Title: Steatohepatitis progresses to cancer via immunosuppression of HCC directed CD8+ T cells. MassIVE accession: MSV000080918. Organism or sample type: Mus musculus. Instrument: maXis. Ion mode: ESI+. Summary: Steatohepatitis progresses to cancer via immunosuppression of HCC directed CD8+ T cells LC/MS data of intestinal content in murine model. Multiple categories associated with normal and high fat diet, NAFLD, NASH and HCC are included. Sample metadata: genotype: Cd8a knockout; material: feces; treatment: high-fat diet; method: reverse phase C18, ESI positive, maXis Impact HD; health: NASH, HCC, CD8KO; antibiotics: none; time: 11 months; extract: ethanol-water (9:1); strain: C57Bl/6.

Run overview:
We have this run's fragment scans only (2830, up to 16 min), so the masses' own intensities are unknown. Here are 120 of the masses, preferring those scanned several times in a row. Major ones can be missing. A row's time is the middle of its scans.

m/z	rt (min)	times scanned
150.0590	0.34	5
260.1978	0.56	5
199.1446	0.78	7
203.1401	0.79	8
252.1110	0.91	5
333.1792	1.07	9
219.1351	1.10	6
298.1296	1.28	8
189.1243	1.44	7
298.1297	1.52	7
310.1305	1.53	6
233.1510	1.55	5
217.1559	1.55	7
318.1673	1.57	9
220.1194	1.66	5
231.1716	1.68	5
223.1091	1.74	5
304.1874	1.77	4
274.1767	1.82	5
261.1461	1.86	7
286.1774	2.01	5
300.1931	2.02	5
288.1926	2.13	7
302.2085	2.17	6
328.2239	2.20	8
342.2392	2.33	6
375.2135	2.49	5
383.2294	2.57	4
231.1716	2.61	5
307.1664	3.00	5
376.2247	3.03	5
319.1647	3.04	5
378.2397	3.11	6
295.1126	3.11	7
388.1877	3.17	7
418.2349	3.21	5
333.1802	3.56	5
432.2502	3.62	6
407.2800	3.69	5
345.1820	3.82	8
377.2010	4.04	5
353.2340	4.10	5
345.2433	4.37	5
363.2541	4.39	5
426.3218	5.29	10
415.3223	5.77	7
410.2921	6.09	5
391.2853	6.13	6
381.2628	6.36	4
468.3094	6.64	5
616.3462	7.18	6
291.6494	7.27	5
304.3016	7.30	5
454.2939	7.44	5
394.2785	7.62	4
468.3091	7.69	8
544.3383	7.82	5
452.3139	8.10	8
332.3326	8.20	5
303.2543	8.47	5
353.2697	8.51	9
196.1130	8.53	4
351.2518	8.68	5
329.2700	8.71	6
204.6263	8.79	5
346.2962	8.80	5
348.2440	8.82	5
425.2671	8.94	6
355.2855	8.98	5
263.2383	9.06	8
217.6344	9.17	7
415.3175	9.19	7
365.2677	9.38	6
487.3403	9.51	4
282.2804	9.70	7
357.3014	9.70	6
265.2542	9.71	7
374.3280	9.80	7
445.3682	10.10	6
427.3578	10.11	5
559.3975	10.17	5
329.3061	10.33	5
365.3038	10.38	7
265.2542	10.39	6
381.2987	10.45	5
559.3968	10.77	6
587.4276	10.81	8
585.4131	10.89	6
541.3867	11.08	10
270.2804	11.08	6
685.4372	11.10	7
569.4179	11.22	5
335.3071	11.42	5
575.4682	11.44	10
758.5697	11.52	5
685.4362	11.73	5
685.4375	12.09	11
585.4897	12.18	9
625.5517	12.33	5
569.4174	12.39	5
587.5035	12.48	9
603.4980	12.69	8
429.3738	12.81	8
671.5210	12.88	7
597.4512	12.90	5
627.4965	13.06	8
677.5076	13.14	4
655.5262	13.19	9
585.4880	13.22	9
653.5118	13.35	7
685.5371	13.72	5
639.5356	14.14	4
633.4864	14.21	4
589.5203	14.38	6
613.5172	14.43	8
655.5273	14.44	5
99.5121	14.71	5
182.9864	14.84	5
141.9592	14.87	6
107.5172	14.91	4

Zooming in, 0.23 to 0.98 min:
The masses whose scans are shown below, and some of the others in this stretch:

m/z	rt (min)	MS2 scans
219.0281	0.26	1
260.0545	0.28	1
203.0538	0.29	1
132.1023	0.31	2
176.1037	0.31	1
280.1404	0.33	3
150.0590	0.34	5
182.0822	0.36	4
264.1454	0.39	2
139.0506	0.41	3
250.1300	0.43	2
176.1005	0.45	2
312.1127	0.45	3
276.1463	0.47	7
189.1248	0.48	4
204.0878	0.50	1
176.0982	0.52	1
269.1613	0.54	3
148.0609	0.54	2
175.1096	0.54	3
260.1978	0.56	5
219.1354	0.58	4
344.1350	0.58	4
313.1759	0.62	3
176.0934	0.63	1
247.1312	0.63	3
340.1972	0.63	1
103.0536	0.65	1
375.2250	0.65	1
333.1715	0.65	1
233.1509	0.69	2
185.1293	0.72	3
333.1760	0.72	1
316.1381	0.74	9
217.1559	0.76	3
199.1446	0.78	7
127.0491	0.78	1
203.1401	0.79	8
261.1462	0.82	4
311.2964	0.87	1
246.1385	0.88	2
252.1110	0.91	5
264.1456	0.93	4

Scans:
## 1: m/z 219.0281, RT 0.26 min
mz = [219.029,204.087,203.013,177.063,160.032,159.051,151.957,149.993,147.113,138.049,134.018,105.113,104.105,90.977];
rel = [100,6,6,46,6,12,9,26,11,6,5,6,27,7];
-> Reads as inorganic or metal-containing ion. This scan alone may not settle the call.

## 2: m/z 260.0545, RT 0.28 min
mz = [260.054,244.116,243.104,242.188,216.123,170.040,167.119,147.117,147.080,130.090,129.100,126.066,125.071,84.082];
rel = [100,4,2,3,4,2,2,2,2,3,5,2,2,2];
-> Ion formula probably C6H15NO8P+. This scan alone may not settle the call.

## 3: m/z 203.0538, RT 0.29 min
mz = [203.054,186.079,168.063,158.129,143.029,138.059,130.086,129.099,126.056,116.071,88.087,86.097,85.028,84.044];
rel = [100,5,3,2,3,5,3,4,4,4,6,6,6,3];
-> No confident formula. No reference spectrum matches.

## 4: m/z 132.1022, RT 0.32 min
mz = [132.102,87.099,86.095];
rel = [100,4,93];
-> Ion formula probably C6H14NO2+. The call may need more than this one scan.

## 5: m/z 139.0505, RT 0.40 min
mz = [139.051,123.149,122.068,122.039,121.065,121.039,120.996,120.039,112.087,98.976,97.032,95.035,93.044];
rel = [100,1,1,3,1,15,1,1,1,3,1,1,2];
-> Composition C6H7N2O2+; not identified further. This scan alone may not settle the call.

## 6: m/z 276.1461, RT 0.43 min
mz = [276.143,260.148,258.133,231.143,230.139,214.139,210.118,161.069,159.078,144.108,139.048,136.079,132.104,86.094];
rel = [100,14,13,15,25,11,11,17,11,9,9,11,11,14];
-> Ion formula probably C12H22NO6+. This ion alone may not settle the call.

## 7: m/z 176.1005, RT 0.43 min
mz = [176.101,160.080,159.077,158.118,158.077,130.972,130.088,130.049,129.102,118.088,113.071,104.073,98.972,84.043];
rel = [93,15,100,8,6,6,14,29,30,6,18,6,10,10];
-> No confident formula. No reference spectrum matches.

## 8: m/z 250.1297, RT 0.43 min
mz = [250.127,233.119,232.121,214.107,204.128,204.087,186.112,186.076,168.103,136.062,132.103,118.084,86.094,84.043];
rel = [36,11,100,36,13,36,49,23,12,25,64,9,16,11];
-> Ion formula probably C10H20NO6+. This scan alone may not settle the call.
Assigned peaks:
132.103 C6H14NO2+
168.103 C9H14NO2+
186.076 C8H12NO4+
186.112 C9H16NO3+ (CH2O2 + H2O lost)
204.087 C8H14NO5+ (C2H6O lost)
214.107 C10H16NO4+ (2 H2O lost)
250.127 C10H20NO6+ (precursor)
Structure candidates for C10H19NO6 [M+H]+, most likely first:
Conagenin, CC(O)C(C)C(O)C(=O)NC(C)(CO)C(=O)O 0.14
not listed 0.86

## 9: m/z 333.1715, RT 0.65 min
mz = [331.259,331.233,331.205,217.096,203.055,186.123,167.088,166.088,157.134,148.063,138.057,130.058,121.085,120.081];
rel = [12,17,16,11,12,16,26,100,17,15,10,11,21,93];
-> Small ions: 166.088 C9H12NO2+. No confident formula. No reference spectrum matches.

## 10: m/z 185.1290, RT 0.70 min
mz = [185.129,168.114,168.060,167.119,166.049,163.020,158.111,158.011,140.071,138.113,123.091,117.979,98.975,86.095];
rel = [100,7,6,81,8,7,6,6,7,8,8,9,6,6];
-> Likely formula C9H16N2O2 ([M+H]+, ion C9H17N2O2+).
Assigned peaks:
123.091 C7H11N2+ (C2H6O2 lost)
140.071 C7H10NO2+ (C2H7N lost)
167.119 C9H15N2O+ (H2O lost)
185.129 C9H17N2O2+ (precursor)

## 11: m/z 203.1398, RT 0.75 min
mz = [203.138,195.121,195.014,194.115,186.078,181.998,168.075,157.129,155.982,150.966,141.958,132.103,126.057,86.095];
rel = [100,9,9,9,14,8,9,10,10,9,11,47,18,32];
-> Likely formula C9H18N2O3 ([M+H]+, ion C9H19N2O3+).

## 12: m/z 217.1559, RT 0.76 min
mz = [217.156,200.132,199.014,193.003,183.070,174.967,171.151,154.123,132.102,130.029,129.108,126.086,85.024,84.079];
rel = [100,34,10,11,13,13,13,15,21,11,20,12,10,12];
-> Ion formula probably C10H21N2O3+. This scan alone may not settle the call.

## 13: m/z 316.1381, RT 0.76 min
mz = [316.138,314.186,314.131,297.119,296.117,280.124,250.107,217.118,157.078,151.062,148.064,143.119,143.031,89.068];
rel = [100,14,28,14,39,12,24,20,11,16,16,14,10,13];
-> Ion formula probably C12H23NNaO7+. This ion alone may not settle the call.

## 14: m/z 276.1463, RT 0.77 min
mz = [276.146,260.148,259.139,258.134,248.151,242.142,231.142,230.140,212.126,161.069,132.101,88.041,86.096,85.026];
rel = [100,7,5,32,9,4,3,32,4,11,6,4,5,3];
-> Ion formula probably C12H22NO6+. This scan alone may not settle the call.
Assigned peaks:
86.096 C5H12N+
230.140 C11H20NO4+ (CH2O2 lost)
248.151 C11H22NO5+ (CO lost)
258.134 C12H20NO5+ (H2O lost)
276.146 C12H22NO6+ (precursor)

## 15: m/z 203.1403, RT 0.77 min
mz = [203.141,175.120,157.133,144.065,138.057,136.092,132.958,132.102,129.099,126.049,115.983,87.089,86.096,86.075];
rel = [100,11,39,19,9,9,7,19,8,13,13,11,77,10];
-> Likely formula C9H18N2O3 ([M+H]+, ion C9H19N2O3+). Class: Carboxylic acids and derivatives.
Assigned peaks:
86.096 C5H12N+
132.102 C6H14NO2+ (C3H5NO lost)
144.065 C6H10NO3+ (C3H9N lost)
157.133 C8H17N2O+ (CH2O2 lost)
203.141 C9H19N2O3+ (precursor)
Structure candidates for C9H18N2O3 [M+H]+, most likely first:
Ala-Ile, CCC(C)C(NC(=O)C(C)N)C(=O)O 0.14
Ala-Leu, CC(C)CC(NC(=O)C(C)N)C(=O)O 0.03
not listed 0.83

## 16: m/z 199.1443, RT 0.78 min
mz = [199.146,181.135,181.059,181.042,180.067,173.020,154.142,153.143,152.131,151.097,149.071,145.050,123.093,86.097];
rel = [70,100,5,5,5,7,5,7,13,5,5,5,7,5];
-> Likely formula C10H18N2O2 ([M+H]+, ion C10H19N2O2+).
Assigned peaks:
86.097 C5H12N+
123.093 C7H11N2+ (C3H8O2 lost)
181.135 C10H17N2O+ (H2O lost)
199.146 C10H19N2O2+ (precursor)

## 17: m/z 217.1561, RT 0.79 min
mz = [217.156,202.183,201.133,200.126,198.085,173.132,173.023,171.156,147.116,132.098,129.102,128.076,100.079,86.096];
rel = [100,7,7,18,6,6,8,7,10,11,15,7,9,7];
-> Ion formula probably C10H21N2O3+. This scan alone may not settle the call.

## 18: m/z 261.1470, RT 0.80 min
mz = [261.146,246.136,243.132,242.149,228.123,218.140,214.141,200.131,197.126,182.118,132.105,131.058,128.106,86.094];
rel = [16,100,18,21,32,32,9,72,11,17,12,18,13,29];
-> Ion formula probably C11H21N2O5+. This scan alone may not settle the call.

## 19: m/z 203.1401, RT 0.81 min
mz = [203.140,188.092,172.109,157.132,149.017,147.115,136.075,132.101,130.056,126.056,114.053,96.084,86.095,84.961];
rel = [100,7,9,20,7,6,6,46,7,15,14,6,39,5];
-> Likely formula C9H18N2O3 ([M+H]+, ion C9H19N2O3+).

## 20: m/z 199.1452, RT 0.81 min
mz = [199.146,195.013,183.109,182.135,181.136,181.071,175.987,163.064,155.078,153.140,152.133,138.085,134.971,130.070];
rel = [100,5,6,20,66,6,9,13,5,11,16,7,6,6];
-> Ion formula probably C10H19N2O2+.

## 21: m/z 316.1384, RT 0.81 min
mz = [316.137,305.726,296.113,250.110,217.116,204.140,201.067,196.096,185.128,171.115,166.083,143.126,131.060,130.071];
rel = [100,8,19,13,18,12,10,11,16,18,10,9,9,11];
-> Ion formula probably C12H23NNaO7+. This ion alone may not settle the call.

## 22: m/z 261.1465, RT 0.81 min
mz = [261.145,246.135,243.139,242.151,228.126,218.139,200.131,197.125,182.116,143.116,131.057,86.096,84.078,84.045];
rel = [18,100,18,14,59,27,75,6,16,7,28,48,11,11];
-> Ion formula probably C11H21N2O5+. This scan alone may not settle the call.

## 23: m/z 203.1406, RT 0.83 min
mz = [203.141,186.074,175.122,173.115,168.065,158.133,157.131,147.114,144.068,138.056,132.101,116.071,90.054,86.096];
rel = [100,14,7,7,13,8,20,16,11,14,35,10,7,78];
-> Likely formula C9H18N2O3 ([M+H]+, ion C9H19N2O3+). Class: Carboxylic acids and derivatives.
Assigned peaks:
86.096 C5H12N+
90.054 C3H8NO2+
116.071 C5H10NO2+ (C4H9NO lost)
132.101 C6H14NO2+ (C3H5NO lost)
147.114 C6H15N2O2+ (C3H4O lost)
203.141 C9H19N2O3+ (precursor)
Structure candidates for C9H18N2O3 [M+H]+, most likely first:
Ala-Ile, CCC(C)C(NC(=O)C(C)N)C(=O)O 0.13
Ala-Leu, CC(C)CC(NC(=O)C(C)N)C(=O)O 0.09
Leu-ala, CC(C)CC(N)C(=O)NC(C)C(=O)O 0.03
not listed 0.75

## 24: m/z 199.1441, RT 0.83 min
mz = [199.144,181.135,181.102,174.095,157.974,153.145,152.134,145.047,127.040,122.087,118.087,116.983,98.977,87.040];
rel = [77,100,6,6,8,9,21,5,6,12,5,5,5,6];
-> Likely formula C10H18N2O2 ([M+H]+, ion C10H19N2O2+).
Assigned peaks:
118.087 C5H12NO2+ (C5H7N lost)
181.135 C10H17N2O+ (H2O lost)
199.144 C10H19N2O2+ (precursor)

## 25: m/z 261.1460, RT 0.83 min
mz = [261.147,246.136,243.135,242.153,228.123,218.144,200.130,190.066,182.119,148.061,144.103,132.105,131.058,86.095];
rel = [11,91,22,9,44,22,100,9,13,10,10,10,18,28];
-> Likely formula C11H20N2O5 ([M+H]+, ion C11H21N2O5+).

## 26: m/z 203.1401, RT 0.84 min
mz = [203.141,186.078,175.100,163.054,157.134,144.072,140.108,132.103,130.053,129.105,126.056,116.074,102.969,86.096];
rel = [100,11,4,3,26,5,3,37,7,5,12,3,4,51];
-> Likely formula C9H18N2O3 ([M+H]+, ion C9H19N2O3+). Class: Carboxylic acids and derivatives.
Assigned peaks:
86.096 C5H12N+
126.056 C6H8NO2+
132.103 C6H14NO2+ (C3H5NO lost)
140.108 C8H14NO+ (CH5NO2 lost)
157.134 C8H17N2O+ (CH2O2 lost)
203.141 C9H19N2O3+ (precursor)
Structure candidates for C9H18N2O3 [M+H]+, most likely first:
Ala-Ile, CCC(C)C(NC(=O)C(C)N)C(=O)O 0.14
Ala-Leu, CC(C)CC(NC(=O)C(C)N)C(=O)O 0.12
not listed 0.74

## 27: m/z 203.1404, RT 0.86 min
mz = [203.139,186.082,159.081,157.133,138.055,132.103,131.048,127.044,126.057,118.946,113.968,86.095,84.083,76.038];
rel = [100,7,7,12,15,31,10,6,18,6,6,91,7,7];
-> Likely formula C9H18N2O3 ([M+H]+, ion C9H19N2O3+).

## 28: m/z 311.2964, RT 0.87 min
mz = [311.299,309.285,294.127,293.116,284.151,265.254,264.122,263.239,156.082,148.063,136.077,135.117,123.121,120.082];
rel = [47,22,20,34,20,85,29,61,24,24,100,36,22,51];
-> Precursor loses C2H6O to 265.254. No confident formula. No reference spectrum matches.

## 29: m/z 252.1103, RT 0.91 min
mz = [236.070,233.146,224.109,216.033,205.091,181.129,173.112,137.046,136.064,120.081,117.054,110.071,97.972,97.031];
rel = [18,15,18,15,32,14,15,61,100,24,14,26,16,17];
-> Composition C10H14N5O3+; not identified further. This scan alone may not settle the call.

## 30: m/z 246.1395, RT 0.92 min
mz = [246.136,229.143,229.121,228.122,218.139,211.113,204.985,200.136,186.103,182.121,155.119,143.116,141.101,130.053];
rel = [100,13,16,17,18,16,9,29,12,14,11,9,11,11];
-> Small ions: 155.119 C8H15N2O+. No confident formula. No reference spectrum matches.

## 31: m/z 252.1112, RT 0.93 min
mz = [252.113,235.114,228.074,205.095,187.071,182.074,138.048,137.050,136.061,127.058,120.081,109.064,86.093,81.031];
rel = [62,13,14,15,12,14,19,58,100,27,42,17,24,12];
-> Small ions: 120.081 C8H10N+. Often a marker: 120.081 (phenylalanine immonium); isomers are possible. No confident formula. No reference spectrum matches.

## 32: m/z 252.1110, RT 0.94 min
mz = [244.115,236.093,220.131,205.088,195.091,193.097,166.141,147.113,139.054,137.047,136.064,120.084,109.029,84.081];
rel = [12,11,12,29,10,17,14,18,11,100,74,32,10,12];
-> Likely formula C10H13N5O3 ([M+H]+, ion C10H14N5O3+). This scan alone may not settle the call.
Assigned peaks:
84.081 C5H10N+
109.029 C6H5O2+
136.064 C7H8N2O+•
137.047 C5H5N4O+
236.093 C10H12N4O3+•
Structure candidates for C10H13N5O3 [M+H]+, most likely first:
cordycepin, Nc1ncnc2c1ncn2C1OC(CO)CC1O 0.08
Oxetanocin A, Nc1ncnc2c1ncn2C1OC(CO)C1CO 0.05
5'-deoxyadenosine, CC1OC(n2cnc3c(N)ncnc32)C(O)C1O 0.05
[(2R,6R)-6-(6-aminopurin-9-yl)-1,4-dioxan-2-yl]methanol, Nc1ncnc2c1ncn2C1COCC(CO)O1 0.03
not listed 0.79

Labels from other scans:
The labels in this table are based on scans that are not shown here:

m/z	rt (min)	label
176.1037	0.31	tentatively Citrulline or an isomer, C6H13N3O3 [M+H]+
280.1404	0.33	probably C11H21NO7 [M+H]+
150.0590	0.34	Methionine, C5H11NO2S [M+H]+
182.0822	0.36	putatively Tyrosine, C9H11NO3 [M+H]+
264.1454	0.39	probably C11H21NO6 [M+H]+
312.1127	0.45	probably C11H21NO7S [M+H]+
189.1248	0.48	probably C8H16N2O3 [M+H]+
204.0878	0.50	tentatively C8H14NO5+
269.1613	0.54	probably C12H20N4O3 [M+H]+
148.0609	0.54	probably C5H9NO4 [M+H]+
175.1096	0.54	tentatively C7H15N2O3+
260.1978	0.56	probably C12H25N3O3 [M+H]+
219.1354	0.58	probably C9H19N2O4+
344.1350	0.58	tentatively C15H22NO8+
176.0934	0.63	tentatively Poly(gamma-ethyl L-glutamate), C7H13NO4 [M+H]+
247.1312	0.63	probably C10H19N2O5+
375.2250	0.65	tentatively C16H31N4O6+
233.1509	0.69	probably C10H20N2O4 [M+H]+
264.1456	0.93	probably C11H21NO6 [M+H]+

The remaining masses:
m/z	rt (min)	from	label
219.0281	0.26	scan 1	probably an inorganic or metal-containing ion
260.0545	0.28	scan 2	tentatively C6H15NO8P+
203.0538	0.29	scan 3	unlabelled
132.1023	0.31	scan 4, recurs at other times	tentatively C6H14NO2+ (perhaps background, or a peak's tail)
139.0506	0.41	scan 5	probably C6H7N2O2+
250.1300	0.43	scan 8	tentatively C10H20NO6+
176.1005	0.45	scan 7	unlabelled
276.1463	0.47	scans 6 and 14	tentatively C12H22NO6+
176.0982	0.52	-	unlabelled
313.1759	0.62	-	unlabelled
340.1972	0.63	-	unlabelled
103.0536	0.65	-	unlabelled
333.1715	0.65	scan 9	unlabelled
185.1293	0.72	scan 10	probably C9H16N2O2 [M+H]+
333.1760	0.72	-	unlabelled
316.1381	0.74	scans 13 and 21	tentatively C12H23NNaO7+
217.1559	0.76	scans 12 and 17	tentatively C10H21N2O3+
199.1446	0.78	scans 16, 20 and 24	probably C10H18N2O2 [M+H]+
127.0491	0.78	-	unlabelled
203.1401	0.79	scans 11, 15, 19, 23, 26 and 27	probably C9H18N2O3 [M+H]+
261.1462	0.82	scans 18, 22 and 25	probably C11H20N2O5 [M+H]+
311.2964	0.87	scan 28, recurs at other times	unlabelled (perhaps background, or a peak's tail)
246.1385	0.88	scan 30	unlabelled
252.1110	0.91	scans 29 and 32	probably C10H13N5O3 [M+H]+